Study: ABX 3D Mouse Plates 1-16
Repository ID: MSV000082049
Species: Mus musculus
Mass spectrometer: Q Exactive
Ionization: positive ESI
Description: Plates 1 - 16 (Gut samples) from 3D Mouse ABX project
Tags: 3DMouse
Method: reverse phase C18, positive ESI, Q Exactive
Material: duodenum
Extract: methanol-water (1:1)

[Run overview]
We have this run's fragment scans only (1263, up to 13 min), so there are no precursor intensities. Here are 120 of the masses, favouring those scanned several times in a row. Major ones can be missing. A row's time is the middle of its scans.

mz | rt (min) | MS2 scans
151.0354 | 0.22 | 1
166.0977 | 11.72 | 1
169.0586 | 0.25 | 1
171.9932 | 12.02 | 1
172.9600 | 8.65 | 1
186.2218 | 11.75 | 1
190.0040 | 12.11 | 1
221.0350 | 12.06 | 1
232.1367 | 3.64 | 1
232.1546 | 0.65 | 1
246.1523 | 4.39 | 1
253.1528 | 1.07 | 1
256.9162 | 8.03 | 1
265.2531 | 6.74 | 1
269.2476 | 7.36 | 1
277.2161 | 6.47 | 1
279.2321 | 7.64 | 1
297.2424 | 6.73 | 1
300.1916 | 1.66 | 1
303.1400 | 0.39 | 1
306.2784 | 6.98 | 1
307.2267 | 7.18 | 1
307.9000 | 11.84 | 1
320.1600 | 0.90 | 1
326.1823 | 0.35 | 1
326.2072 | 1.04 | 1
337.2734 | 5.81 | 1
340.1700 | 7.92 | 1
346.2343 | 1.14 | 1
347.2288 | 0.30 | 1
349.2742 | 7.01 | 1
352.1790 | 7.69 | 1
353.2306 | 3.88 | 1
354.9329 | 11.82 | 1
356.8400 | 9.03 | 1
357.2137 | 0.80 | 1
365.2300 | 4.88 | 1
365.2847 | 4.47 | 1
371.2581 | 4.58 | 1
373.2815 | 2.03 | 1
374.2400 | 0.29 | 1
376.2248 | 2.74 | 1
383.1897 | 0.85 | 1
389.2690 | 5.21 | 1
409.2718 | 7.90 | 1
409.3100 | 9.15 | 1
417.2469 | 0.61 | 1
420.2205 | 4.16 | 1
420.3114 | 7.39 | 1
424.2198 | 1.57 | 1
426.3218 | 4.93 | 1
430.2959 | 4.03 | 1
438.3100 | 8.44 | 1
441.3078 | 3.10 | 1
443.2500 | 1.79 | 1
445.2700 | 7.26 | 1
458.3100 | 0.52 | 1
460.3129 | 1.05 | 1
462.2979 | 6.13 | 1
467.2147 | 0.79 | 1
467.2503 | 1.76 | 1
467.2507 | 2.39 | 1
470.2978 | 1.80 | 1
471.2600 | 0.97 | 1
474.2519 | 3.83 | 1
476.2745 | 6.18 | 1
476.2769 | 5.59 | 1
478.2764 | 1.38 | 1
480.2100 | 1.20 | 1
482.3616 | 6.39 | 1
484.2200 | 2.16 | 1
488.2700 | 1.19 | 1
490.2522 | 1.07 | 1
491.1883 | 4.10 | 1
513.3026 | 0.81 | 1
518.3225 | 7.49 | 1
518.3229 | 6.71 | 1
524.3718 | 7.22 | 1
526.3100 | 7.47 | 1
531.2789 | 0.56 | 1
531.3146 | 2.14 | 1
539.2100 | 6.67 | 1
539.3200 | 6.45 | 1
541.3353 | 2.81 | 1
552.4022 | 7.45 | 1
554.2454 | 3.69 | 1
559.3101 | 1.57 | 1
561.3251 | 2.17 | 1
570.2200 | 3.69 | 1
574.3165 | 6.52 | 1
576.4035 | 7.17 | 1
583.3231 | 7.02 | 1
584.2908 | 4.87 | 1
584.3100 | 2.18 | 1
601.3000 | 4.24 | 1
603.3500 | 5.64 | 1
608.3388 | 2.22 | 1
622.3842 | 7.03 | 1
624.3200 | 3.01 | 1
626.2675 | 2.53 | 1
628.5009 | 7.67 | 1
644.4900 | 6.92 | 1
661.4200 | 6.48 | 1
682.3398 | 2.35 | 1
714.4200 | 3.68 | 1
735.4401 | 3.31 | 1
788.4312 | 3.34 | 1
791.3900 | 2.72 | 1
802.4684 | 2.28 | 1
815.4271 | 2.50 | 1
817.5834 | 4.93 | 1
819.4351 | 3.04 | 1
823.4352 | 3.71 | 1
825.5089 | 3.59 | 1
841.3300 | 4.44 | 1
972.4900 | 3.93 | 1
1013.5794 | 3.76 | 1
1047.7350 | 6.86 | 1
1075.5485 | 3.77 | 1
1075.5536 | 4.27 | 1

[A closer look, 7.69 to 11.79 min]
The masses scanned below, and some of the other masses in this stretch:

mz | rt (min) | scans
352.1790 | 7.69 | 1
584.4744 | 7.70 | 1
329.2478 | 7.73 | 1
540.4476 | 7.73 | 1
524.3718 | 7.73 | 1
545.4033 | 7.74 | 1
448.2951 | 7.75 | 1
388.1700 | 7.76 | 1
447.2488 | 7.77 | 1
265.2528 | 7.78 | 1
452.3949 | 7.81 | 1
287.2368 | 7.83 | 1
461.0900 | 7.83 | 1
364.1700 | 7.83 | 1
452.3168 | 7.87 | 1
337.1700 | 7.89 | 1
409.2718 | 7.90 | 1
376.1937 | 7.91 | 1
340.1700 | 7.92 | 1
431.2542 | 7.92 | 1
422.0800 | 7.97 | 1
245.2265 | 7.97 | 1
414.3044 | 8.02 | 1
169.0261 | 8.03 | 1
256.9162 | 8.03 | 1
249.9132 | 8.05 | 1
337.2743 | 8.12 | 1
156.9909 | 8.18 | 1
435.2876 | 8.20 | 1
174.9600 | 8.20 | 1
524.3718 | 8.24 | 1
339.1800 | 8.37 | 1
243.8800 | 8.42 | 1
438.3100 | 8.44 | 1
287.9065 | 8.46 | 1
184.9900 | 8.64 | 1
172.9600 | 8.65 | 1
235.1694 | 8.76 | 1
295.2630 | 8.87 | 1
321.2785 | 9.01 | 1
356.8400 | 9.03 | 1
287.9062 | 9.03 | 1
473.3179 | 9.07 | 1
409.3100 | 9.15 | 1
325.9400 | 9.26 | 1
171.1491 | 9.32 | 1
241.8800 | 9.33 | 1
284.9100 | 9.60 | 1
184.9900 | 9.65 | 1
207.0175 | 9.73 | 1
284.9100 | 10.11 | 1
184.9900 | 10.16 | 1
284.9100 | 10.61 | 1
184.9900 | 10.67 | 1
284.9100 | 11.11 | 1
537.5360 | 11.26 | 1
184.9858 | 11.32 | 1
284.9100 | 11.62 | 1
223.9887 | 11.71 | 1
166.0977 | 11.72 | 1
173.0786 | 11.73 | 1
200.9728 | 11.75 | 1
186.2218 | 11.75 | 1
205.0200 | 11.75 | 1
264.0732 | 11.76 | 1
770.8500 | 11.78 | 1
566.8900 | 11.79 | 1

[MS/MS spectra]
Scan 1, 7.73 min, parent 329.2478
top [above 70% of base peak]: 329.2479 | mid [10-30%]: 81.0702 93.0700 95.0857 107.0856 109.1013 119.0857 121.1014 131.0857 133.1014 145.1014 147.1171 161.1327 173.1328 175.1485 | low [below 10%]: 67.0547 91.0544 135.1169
Ion formula C22H33O2+; adduct and structure open. (p = 1.00). Likely class: Fatty Acyls.
Peak formulas, by exact mass:
329.2479 C22H33O2+ (precursor)
175.1485 C13H19+
173.1328 C13H17+
161.1327 C12H17+
147.1171 C11H15+
145.1014 C11H13+
135.1169 C10H15+
133.1014 C10H13+
131.0857 C10H11+
121.1014 C9H13+
119.0857 C9H11+
109.1013 C8H13+
107.0856 C8H11+
95.0857 C7H11+
93.0700 C7H9+
91.0544 C7H7+
81.0702 C6H9+
67.0547 C5H7+

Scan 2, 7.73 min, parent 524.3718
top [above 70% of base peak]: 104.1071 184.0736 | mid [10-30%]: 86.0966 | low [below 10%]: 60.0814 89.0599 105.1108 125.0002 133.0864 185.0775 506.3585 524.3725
Level 3: LPC 18:0 | C26H54NO7P | [M+H]+.
Peak formulas, by exact mass:
524.3725 C26H55NO7P+ (precursor)
184.0736 C5H15NO4P+
125.0002 C2H6O4P+
104.1071 C5H14NO+
86.0966 C5H12N+

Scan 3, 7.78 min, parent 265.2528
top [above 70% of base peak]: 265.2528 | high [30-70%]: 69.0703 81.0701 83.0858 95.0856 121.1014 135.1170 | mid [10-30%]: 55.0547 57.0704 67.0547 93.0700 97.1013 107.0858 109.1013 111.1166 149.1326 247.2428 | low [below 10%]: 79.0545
Ion formula C18H33O+; adduct and structure open. (p = 1.00). Likely class: Fatty Acyls.
Peak formulas, by exact mass:
265.2528 C18H33O+ (precursor)
247.2428 C18H31+ (loss of H2O)
149.1326 C11H17+
135.1170 C10H15+
121.1014 C9H13+
111.1166 C8H15+
109.1013 C8H13+
107.0858 C8H11+
97.1013 C7H13+
95.0856 C7H11+
93.0700 C7H9+
83.0858 C6H11+
81.0701 C6H9+
79.0545 C6H7+
69.0703 C5H9+
67.0547 C5H7+
57.0704 C4H9+
55.0547 C4H7+

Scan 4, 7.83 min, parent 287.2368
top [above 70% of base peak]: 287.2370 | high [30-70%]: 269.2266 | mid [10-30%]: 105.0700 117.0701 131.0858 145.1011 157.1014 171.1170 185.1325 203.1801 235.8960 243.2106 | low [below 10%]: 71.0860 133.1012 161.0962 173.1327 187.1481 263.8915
Ion formula C20H31O+; adduct and structure open. (p = 1.00).
Peak formulas, by exact mass:
287.2370 C20H31O+ (precursor)
269.2266 C20H29+ (loss of H2O)
243.2106 C18H27+ (loss of C2H4O)
203.1801 C15H23+ (loss of C5H8O)
187.1481 C14H19+
185.1325 C14H17+
173.1327 C13H17+
171.1170 C13H15+
161.0962 C11H13O+
157.1014 C12H13+
145.1011 C11H13+
133.1012 C10H13+
131.0858 C10H11+
117.0701 C9H9+
105.0700 C8H9+
71.0860 C5H11+

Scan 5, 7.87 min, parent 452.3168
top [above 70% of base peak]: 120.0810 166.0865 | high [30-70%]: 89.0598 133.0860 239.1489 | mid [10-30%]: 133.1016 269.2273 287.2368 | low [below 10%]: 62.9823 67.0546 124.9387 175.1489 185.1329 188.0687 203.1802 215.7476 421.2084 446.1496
Level 3: C29H41NO3 | [M+H]+ | FA 20:4 amide of phenylalanine or isomer. Double-bond position and branching are not determined. Compound class: N-acyl amide.
Peak formulas, by exact mass:
287.2368 C20H31O+
269.2273 C20H29+
203.1802 C15H23+
185.1329 C14H17+
175.1489 C13H19+
166.0865 C9H12NO2+
120.0810 C8H10N+

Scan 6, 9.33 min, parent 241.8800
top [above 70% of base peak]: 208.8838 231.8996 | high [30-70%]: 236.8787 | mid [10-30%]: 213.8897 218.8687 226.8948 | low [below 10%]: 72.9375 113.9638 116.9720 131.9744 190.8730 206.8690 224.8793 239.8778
Reads as inorganic or metal-containing ion. (p = 0.80)

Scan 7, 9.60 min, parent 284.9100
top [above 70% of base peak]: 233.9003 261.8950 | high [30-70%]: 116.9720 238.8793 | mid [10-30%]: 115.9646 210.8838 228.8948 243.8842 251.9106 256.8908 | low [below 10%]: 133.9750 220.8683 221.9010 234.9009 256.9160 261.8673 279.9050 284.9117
Reads as inorganic or metal-containing ion. (p = 0.80)

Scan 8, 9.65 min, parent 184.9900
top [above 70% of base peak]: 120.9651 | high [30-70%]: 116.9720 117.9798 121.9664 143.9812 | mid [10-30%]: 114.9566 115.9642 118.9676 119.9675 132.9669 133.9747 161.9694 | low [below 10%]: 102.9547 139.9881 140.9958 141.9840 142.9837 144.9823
Reads as inorganic or metal-containing ion. (p = 0.80)

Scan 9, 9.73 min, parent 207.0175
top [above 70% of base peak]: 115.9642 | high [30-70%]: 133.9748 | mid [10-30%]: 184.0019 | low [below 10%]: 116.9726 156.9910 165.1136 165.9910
Reads as inorganic or metal-containing ion. This scan alone may not settle the call. (p = 0.78)

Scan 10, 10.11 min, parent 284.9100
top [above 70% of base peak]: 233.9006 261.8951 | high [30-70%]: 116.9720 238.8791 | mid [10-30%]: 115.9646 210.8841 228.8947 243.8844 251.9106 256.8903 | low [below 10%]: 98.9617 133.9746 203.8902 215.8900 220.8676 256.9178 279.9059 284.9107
Reads as inorganic or metal-containing ion. (p = 0.80)

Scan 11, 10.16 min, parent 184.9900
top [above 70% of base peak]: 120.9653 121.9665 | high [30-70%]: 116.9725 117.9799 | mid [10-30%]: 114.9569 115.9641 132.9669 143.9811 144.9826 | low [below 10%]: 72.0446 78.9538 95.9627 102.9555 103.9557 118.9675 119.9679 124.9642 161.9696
Reads as inorganic or metal-containing ion. (p = 0.80)

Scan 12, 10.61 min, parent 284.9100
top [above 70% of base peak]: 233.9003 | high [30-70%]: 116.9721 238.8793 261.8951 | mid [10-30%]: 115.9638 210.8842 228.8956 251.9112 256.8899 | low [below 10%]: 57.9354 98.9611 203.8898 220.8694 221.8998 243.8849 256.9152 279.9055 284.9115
Reads as inorganic or metal-containing ion. (p = 0.80)

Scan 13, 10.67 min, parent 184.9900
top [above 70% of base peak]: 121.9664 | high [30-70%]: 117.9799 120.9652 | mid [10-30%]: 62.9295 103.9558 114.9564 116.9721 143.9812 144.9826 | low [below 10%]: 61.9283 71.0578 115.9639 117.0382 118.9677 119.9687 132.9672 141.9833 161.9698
Reads as inorganic or metal-containing ion. (p = 0.80)

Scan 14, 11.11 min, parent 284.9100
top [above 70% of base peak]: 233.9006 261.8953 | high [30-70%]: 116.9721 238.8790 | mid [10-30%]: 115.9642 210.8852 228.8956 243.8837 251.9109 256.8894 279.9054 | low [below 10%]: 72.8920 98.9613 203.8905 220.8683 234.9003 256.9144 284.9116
Reads as inorganic or metal-containing ion. (p = 0.80)

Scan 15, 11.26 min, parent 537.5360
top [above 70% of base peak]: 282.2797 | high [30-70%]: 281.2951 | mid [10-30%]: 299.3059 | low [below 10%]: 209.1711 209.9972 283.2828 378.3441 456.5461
[M+H]+ of C34H68N2O2; a weak lead is N-[2-(hexadecanoylamino)ethyl]hexadecanamide, CCCCCCCCCCCCCCCC(=O)NCCNC(=O)CCCCCCCCCCCCCCC or something close to it. (p = 0.53). Likely class: Fatty Acyls.
Peak formulas, by exact mass:
299.3059 C18H39N2O+
282.2797 C18H36NO+
281.2951 C18H37N2+

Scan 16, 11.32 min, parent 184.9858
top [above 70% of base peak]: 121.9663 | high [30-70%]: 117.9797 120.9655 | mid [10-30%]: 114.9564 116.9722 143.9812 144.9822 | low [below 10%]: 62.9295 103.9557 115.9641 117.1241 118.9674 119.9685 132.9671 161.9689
Reads as inorganic or metal-containing ion. (p = 0.80)

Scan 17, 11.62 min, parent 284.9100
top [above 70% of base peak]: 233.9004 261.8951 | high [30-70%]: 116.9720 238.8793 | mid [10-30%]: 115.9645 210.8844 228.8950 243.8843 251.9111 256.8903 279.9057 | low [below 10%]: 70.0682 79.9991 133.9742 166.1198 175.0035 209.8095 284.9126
Reads as inorganic or metal-containing ion. (p = 0.80)

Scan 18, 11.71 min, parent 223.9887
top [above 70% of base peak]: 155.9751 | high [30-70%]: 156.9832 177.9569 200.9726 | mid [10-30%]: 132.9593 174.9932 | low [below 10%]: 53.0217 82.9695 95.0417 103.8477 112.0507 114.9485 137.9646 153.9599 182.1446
Reads as inorganic or metal-containing ion. (p = 0.80)

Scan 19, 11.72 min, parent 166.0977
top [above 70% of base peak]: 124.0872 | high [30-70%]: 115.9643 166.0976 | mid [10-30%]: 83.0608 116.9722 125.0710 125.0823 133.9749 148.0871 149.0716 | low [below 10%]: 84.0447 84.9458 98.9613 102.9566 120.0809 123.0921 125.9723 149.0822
Ion C8H12N3O+, likely [M+H]+ of C8H11N3O; structure open. This scan alone may not settle the call. (p = 0.91).
Peak formulas, by exact mass:
166.0976 C8H12N3O+ (precursor)
149.0716 C8H9N2O+ (loss of NH3)
148.0871 C8H10N3+ (loss of H2O)
125.0710 C6H9N2O+ (loss of C2H3N)
124.0872 C6H10N3+ (loss of C2H2O)
123.0921 C7H11N2+ (loss of HNCO)
84.0447 C4H6NO+ (loss of C4H6N2)
83.0608 C4H7N2+ (loss of C4H5NO)

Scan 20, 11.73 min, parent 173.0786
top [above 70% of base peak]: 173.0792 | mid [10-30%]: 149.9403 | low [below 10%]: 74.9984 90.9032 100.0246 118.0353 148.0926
Reads as inorganic or metal-containing ion. This scan alone may not settle the call. (p = 0.78)

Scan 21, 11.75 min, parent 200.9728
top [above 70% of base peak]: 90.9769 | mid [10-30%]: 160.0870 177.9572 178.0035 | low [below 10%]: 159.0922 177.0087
Reads as inorganic or metal-containing ion. (p = 0.80)

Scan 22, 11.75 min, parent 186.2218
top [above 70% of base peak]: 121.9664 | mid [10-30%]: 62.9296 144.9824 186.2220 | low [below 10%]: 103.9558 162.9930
Ion formula probably C12H28N+. Some main peaks are unassigned, so the spectrum may be mixed.

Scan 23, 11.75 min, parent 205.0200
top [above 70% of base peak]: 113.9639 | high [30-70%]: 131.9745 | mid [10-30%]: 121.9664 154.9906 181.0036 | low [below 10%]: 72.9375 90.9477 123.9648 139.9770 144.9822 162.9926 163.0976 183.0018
Reads as inorganic or metal-containing ion. (p = 0.80)

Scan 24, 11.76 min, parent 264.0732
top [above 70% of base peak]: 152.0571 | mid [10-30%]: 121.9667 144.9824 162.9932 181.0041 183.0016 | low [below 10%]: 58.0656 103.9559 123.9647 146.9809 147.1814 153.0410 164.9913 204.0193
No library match. Candidate ion formulas, none certain: C10H18NO3S2+, score 0.17.

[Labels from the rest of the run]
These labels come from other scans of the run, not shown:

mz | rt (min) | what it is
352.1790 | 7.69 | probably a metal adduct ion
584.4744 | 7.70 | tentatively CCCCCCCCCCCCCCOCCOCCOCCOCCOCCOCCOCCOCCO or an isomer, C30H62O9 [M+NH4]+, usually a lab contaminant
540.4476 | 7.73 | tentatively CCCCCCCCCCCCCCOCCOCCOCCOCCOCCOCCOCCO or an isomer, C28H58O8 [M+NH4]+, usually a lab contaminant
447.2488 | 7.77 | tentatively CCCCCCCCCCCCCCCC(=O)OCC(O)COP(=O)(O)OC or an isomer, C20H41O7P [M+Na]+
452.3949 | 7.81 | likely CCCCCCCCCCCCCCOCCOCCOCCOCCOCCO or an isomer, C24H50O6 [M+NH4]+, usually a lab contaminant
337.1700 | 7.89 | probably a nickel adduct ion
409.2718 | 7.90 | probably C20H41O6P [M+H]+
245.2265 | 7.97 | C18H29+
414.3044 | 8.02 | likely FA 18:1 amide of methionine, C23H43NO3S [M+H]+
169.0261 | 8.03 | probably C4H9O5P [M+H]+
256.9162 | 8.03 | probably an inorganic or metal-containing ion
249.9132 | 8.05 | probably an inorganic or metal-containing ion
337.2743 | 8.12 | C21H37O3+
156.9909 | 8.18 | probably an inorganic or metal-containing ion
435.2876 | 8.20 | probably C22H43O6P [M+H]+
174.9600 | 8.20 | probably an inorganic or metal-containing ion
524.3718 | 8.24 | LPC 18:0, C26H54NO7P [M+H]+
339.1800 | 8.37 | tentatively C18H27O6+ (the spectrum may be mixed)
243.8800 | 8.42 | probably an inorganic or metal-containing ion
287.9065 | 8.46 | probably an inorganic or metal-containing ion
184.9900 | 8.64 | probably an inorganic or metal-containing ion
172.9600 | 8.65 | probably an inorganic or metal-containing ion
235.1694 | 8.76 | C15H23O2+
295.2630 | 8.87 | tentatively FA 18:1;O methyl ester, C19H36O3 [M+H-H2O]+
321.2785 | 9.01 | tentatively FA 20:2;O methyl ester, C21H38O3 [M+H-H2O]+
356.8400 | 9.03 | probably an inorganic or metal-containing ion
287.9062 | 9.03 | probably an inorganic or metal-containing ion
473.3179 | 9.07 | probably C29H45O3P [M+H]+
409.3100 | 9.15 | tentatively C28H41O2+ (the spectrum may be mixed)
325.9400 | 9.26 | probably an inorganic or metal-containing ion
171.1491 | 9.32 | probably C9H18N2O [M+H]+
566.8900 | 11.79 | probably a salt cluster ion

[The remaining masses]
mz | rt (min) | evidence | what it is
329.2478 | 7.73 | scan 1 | C22H33O2+
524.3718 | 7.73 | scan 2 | LPC 18:0, C26H54NO7P [M+H]+
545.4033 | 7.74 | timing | probably [M+Na]+ of the molecule that gives 540.4476 (tentatively CCCCCCCCCCCCCCOCCOCCOCCOCCOCCOCCOCCO or an isomer), usually a lab contaminant
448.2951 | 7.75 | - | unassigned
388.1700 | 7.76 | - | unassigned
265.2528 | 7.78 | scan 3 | C18H33O+
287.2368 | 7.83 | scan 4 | C20H31O+
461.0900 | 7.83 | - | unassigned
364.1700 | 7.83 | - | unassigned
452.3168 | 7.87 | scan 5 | tentatively FA 20:4 amide of phenylalanine or an isomer, C29H41NO3 [M+H]+
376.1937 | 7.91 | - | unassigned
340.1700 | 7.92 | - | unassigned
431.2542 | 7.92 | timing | probably [M+Na]+ of the molecule that gives 409.2718 (C20H41O6P)
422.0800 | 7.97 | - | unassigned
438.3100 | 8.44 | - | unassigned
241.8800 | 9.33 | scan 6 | probably an inorganic or metal-containing ion
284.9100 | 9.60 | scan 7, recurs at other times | probably an inorganic or metal-containing ion (perhaps background, or a peak's tail)
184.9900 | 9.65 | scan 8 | probably an inorganic or metal-containing ion
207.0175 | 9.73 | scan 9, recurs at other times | probably an inorganic or metal-containing ion (perhaps background, or a peak's tail)
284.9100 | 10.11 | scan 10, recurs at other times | probably an inorganic or metal-containing ion (perhaps background, or a peak's tail)
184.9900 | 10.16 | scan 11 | probably an inorganic or metal-containing ion
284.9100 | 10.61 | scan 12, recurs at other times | probably an inorganic or metal-containing ion (perhaps background, or a peak's tail)
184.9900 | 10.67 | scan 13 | probably an inorganic or metal-containing ion
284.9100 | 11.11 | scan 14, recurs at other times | probably an inorganic or metal-containing ion (perhaps background, or a peak's tail)
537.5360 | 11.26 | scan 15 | tentatively N-[2-(hexadecanoylamino)ethyl]hexadecanamide or an isomer, C34H68N2O2 [M+H]+, usually a lab contaminant
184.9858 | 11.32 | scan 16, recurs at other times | probably an inorganic or metal-containing ion (perhaps background, or a peak's tail)
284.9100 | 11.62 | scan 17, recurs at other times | probably an inorganic or metal-containing ion (perhaps background, or a peak's tail)
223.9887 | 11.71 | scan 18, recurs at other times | probably an inorganic or metal-containing ion (perhaps background, or a peak's tail)
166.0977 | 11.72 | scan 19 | probably C8H11N3O [M+H]+
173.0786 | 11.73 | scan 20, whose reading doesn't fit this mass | unassigned
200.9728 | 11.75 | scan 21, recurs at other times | probably an inorganic or metal-containing ion (perhaps background, or a peak's tail)
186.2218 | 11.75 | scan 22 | tentatively C12H28N+ (the spectrum may be mixed)
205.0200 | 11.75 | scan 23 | probably an inorganic or metal-containing ion
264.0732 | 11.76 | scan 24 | unassigned
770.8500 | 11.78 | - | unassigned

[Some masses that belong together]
- At 7.73 min, 2 masses probably come from one molecule, tentatively CCCCCCCCCCCCCCOCCOCCOCCOCCOCCOCCOCCO or an isomer (C28H58O8), usually a lab contaminant: 540.4476 [M+NH4]+ and 545.4033 [M+Na]+.
- At 7.90 min, 2 masses probably come from one molecule, C20H41O6P: 409.2718 [M+H]+ and 431.2542 [M+Na]+.